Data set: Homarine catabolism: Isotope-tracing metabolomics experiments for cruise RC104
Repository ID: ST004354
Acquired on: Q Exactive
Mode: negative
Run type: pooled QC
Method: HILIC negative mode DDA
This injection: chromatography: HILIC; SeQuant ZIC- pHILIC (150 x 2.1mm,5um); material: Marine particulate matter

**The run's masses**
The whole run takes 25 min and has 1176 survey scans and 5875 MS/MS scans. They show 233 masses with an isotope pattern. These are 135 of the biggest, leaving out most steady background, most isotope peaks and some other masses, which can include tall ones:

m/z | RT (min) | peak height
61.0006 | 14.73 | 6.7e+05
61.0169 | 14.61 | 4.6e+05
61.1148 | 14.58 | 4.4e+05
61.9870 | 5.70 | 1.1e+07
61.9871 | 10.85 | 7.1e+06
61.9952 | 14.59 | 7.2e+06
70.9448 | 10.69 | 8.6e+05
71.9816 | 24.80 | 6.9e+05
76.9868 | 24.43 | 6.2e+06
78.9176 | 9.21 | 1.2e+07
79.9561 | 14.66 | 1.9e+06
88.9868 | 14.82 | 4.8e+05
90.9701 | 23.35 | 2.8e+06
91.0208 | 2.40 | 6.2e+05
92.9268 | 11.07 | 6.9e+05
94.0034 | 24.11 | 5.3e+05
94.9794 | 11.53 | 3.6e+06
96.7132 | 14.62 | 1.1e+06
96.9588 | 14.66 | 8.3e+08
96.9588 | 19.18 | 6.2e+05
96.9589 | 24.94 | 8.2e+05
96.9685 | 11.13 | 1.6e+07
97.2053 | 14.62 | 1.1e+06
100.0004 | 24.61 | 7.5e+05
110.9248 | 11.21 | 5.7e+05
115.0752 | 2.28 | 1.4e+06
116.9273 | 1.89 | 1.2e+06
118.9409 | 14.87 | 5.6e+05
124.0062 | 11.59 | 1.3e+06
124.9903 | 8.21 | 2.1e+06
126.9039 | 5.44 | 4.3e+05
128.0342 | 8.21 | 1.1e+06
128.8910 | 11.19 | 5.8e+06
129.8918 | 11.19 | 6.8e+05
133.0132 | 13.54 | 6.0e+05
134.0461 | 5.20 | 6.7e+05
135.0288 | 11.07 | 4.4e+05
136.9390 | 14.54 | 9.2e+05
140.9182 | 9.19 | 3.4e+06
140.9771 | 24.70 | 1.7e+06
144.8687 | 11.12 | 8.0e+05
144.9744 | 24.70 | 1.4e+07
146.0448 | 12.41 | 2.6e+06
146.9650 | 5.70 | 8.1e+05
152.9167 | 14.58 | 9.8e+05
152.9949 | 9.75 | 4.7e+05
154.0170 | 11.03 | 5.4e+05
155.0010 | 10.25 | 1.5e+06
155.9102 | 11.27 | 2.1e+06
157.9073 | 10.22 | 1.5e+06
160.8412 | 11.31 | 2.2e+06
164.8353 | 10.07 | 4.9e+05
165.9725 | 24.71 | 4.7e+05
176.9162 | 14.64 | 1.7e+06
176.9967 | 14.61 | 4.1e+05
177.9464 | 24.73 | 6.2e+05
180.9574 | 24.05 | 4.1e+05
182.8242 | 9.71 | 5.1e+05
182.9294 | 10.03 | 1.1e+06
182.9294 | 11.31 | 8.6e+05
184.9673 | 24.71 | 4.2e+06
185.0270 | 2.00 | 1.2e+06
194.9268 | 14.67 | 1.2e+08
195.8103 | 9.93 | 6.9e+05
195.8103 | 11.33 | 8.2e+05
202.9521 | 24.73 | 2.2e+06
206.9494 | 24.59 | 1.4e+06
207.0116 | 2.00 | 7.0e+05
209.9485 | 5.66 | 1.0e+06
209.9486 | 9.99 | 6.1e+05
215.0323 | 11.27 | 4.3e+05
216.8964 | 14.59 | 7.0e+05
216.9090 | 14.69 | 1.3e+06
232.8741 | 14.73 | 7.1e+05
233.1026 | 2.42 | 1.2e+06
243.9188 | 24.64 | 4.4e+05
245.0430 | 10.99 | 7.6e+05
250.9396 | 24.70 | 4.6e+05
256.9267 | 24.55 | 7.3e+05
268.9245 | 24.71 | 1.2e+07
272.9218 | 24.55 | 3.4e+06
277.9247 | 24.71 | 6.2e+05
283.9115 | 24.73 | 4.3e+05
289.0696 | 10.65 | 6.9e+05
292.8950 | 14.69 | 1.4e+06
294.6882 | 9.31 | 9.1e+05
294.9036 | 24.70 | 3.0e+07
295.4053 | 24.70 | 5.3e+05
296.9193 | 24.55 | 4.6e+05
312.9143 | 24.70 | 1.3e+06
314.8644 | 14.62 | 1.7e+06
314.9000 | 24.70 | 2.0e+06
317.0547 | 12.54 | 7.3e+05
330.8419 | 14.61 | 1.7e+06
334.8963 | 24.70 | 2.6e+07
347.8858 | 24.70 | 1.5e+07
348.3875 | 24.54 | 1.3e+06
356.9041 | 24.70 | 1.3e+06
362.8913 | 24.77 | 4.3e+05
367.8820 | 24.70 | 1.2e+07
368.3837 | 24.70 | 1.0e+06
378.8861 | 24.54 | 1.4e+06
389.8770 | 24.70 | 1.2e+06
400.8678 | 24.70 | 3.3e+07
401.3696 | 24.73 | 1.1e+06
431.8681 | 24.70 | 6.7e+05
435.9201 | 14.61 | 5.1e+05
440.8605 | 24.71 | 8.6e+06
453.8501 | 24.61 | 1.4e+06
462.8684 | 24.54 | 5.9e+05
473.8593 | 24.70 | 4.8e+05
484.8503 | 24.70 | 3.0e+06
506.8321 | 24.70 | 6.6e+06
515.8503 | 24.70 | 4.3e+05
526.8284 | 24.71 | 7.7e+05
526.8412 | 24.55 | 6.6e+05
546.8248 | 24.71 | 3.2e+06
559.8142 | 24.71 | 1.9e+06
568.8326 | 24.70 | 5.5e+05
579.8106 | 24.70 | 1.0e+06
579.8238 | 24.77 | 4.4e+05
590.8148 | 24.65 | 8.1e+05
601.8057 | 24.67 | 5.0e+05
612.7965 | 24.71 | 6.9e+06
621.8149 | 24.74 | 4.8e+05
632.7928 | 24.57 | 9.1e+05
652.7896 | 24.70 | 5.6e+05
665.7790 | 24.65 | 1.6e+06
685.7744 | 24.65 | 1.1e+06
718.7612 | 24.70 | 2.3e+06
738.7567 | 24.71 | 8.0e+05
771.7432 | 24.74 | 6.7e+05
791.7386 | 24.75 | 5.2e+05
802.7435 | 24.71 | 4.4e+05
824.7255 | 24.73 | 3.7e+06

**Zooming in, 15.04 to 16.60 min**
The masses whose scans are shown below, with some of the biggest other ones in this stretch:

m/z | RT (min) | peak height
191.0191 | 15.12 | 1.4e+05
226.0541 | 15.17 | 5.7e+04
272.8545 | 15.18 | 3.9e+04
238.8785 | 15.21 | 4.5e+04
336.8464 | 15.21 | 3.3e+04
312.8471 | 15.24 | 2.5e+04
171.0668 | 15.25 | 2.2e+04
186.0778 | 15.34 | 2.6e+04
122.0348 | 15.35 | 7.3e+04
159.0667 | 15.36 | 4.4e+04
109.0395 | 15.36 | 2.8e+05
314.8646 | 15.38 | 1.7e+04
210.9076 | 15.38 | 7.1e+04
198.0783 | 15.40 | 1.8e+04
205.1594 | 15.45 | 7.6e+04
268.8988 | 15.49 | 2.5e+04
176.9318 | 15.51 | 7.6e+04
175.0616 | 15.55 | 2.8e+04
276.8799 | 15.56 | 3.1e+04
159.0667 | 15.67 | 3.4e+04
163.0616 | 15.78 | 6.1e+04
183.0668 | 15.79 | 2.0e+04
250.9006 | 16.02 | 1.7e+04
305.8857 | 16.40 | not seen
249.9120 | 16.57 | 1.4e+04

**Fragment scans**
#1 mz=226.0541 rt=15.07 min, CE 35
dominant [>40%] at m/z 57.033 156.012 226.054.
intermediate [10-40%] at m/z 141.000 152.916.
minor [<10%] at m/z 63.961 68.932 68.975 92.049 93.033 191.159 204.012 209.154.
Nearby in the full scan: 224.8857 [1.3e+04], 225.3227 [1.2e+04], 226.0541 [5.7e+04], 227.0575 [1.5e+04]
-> Best ion formula, uncertain: C10H12NO3S-. The call may need more than this one scan.

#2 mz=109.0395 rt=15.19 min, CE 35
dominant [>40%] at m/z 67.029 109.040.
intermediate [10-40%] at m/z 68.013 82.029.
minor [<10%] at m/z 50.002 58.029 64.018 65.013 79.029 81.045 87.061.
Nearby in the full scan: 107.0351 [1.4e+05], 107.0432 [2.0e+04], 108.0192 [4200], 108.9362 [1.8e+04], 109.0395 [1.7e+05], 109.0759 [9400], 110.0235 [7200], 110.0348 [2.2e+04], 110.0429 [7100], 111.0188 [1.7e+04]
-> Mass differences fit HCN to 82.029, C2H2O to 67.029.

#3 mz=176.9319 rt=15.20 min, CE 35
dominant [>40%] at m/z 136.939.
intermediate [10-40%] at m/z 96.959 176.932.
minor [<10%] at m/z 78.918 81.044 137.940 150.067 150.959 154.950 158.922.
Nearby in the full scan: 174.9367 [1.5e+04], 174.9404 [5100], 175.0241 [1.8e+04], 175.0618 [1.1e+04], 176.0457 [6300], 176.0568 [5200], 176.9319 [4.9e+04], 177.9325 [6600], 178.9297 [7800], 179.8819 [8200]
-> Likely inorganic or metal-containing ion. Confidence 0.80.

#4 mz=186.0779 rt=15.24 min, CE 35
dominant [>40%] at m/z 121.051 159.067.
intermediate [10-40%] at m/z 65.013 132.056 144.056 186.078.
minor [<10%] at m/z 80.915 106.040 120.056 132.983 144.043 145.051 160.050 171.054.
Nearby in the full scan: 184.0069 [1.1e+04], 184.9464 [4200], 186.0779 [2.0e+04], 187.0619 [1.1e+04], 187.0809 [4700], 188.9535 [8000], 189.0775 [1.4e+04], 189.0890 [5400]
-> The ion is C9H8N5-. A better scan would help confirm this.

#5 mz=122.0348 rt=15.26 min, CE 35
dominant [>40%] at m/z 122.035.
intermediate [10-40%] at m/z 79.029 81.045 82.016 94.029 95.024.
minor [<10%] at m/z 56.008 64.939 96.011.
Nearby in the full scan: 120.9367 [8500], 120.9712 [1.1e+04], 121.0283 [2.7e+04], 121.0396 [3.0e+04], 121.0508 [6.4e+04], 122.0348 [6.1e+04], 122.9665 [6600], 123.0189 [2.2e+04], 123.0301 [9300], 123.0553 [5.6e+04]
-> Mass differences fit HCN to 95.024, HNCO to 79.029.

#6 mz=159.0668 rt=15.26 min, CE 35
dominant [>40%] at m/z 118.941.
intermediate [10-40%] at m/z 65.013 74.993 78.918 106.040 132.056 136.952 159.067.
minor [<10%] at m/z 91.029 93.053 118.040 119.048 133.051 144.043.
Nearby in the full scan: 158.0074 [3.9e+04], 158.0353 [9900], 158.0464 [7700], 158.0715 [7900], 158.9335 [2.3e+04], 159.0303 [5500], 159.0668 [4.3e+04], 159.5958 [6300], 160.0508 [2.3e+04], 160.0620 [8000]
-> Best ion formula, uncertain: C8H7N4-. The call may need more than this one scan. Some main peaks are unassigned, so the spectrum may be mixed.

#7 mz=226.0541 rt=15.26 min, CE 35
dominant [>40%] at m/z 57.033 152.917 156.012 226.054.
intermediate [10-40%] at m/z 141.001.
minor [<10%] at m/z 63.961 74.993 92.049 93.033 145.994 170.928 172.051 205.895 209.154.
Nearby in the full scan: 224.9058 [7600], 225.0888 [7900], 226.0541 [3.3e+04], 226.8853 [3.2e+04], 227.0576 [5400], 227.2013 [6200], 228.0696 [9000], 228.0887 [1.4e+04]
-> Best ion formula, uncertain: C10H12NO3S-. The call may need more than this one scan.

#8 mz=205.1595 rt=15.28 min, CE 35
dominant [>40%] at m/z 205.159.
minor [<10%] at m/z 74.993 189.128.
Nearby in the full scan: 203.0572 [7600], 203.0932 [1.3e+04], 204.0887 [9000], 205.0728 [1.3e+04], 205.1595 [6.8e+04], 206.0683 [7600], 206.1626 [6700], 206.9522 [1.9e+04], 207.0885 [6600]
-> Best ion formula, uncertain: C14H21O-. A better scan would help confirm this.

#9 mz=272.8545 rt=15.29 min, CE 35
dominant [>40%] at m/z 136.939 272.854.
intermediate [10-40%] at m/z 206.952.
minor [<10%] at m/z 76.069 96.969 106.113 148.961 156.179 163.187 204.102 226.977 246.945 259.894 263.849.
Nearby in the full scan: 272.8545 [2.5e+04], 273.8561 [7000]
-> Likely inorganic or metal-containing ion. Confidence 0.80.

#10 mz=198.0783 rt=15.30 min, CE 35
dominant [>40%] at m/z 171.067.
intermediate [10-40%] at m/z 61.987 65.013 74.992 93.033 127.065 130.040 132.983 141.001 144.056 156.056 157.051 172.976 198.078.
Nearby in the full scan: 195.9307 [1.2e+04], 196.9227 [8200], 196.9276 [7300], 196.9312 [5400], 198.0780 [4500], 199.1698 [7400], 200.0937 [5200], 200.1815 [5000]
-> Best ion formula, uncertain: C10H8N5-. A better scan would help confirm this.

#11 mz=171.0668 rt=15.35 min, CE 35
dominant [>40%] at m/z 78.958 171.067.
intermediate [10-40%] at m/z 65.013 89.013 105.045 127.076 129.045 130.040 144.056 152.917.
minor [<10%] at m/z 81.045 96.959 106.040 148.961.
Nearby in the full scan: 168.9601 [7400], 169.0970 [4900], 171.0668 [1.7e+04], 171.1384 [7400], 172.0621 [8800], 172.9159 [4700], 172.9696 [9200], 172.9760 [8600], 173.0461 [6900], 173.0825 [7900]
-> Best ion formula, uncertain: C9H7N4-. The call may need more than this one scan.

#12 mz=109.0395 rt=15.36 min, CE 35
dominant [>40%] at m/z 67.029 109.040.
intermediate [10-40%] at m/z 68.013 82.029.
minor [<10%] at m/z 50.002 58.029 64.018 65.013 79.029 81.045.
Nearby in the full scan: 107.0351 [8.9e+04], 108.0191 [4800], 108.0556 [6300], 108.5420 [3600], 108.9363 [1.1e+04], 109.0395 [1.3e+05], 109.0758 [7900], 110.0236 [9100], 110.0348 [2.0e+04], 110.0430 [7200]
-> Mass differences fit HCN to 82.029, C2H2O to 67.029.

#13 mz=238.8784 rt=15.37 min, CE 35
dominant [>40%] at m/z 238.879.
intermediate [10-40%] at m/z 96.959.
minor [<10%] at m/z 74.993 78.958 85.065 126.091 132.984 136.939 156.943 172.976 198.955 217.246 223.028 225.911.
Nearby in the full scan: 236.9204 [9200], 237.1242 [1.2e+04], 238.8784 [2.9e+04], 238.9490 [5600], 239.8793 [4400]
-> Likely inorganic or metal-containing ion. Confidence 0.80.

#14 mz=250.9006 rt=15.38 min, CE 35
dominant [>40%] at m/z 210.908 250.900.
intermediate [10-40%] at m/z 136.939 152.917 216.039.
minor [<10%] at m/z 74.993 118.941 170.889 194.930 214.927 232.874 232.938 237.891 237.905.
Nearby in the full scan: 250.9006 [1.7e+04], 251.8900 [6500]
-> Likely inorganic or metal-containing ion. Confidence 0.80.

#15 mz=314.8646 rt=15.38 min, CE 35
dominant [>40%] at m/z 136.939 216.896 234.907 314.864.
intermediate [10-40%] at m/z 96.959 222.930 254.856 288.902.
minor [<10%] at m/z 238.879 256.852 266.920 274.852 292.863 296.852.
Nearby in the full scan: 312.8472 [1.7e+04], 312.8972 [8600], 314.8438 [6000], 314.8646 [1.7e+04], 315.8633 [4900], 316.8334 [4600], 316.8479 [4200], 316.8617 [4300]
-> Likely inorganic or metal-containing ion. Confidence 0.80.

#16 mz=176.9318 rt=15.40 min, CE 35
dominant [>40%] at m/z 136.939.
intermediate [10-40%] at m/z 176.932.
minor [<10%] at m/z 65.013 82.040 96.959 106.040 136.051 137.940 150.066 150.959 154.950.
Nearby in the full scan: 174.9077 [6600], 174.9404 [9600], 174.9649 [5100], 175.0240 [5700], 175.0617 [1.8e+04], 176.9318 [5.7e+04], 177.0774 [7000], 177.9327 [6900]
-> Likely inorganic or metal-containing ion. Confidence 0.80.

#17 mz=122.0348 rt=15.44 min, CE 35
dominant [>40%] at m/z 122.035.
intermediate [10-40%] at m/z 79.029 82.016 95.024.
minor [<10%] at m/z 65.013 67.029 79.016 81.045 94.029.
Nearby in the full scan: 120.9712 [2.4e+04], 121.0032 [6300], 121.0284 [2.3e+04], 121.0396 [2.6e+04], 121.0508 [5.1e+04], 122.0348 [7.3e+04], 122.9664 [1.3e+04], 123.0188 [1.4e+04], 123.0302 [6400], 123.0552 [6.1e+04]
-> Mass differences fit HCN to 95.024, HNCO to 79.029.

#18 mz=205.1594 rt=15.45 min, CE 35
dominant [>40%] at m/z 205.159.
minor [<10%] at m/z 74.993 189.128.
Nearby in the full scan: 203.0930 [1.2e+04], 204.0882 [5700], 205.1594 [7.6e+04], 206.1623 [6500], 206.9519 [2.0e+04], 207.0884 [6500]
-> Best ion formula, uncertain: C14H21O-.

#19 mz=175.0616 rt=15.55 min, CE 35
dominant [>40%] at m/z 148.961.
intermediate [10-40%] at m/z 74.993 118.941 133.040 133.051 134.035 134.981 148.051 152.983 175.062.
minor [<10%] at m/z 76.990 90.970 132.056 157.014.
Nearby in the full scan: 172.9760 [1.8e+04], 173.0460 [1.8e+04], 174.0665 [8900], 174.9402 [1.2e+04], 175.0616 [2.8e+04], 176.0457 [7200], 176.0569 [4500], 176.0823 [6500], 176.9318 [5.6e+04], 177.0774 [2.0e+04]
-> Best ion formula, uncertain: C7H11O5-. A better scan would help confirm this. Some main peaks are unassigned, so the spectrum may be mixed.

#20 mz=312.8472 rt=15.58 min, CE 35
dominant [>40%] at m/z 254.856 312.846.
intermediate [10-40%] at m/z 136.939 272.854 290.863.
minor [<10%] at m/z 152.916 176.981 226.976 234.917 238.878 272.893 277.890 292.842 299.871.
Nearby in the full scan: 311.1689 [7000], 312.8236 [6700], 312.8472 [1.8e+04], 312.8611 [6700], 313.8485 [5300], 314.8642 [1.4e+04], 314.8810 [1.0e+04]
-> Likely inorganic or metal-containing ion. Confidence 0.65.

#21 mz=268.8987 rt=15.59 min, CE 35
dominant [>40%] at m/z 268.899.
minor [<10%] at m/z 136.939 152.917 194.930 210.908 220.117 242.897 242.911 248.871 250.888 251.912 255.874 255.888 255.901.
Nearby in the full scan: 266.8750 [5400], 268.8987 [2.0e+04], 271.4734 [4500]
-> Likely inorganic or metal-containing ion. Confidence 0.80.

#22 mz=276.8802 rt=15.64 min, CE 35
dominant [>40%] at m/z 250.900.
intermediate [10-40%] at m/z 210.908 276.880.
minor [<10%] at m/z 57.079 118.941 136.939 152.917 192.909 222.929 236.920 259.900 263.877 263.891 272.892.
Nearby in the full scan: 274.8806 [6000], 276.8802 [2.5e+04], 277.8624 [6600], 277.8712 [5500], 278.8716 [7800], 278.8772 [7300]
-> Likely inorganic or metal-containing ion. Confidence 0.80.

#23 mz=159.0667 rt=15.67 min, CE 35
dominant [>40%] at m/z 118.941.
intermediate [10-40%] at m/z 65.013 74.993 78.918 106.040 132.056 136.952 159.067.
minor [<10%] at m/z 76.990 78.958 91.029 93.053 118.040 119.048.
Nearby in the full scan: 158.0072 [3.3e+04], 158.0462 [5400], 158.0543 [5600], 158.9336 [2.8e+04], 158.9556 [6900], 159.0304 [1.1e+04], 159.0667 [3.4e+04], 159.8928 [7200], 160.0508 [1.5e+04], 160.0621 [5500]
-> Best ion formula, uncertain: C8H7N4-. The call may need more than this one scan. The spectrum may be mixed.

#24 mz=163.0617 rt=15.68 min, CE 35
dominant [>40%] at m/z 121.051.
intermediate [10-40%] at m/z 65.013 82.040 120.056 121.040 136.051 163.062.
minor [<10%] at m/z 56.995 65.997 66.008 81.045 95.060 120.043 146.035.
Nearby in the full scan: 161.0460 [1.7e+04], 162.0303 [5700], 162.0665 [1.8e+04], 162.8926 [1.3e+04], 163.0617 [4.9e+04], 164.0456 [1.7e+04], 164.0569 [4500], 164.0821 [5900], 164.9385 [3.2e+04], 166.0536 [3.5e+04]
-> Best ion formula, uncertain: C7H7N4O-. Another ion of the same compound would help confirm this.

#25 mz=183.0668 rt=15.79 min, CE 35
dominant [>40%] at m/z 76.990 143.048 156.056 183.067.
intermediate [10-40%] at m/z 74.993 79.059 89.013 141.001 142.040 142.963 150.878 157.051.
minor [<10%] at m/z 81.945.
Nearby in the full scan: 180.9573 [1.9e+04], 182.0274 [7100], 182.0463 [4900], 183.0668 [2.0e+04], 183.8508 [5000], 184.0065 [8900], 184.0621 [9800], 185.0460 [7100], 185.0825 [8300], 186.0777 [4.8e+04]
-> Best ion formula, uncertain: C9H11O4-. Some main peaks are unassigned, so the spectrum may be mixed.

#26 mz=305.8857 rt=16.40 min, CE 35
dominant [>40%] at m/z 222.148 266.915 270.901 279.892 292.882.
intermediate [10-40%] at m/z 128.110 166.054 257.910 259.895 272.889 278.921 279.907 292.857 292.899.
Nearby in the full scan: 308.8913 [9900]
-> Likely inorganic or metal-containing ion. Confidence 0.65.

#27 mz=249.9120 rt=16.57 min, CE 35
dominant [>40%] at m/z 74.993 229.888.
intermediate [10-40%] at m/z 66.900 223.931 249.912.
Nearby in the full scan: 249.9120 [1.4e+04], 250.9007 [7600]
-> Likely inorganic or metal-containing ion. Confidence 0.65.

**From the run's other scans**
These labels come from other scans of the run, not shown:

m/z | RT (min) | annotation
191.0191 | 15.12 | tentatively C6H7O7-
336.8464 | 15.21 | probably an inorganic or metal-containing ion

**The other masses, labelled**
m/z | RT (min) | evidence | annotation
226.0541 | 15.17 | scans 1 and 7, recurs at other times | tentatively C10H12NO3S- (perhaps background, or a peak's tail)
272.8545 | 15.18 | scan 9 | probably an inorganic or metal-containing ion
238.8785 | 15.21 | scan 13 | probably an inorganic or metal-containing ion
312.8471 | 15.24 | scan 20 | probably an inorganic or metal-containing ion
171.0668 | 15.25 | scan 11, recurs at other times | tentatively C9H7N4- (perhaps background, or a peak's tail)
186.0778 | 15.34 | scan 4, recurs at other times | probably C9H8N5- (perhaps background, or a peak's tail)
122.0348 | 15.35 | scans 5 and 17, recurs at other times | not assigned (perhaps background, or a peak's tail)
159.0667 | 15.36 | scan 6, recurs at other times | tentatively C8H7N4- (the spectrum may be mixed) (perhaps background, or a peak's tail)
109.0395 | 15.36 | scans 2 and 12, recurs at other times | not assigned (perhaps background, or a peak's tail)
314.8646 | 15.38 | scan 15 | probably an inorganic or metal-containing ion
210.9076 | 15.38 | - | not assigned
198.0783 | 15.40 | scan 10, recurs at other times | tentatively C10H8N5- (perhaps background, or a peak's tail)
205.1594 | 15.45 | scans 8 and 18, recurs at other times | tentatively C14H21O- (perhaps background, or a peak's tail)
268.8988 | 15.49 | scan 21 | probably an inorganic or metal-containing ion
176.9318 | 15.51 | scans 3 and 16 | probably an inorganic or metal-containing ion
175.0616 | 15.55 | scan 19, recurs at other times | tentatively C7H11O5- (the spectrum may be mixed) (perhaps background, or a peak's tail)
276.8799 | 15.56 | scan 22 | probably an inorganic or metal-containing ion
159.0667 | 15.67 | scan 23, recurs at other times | tentatively C8H7N4- (the spectrum may be mixed) (perhaps background, or a peak's tail)
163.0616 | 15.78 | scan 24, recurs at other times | tentatively C7H7N4O- (perhaps background, or a peak's tail)
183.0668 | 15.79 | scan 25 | tentatively C9H11O4- (the spectrum may be mixed)
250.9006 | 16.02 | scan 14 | probably an inorganic or metal-containing ion
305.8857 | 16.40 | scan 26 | probably an inorganic or metal-containing ion (not in the survey scan, so doubtful)
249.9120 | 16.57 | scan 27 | probably an inorganic or metal-containing ion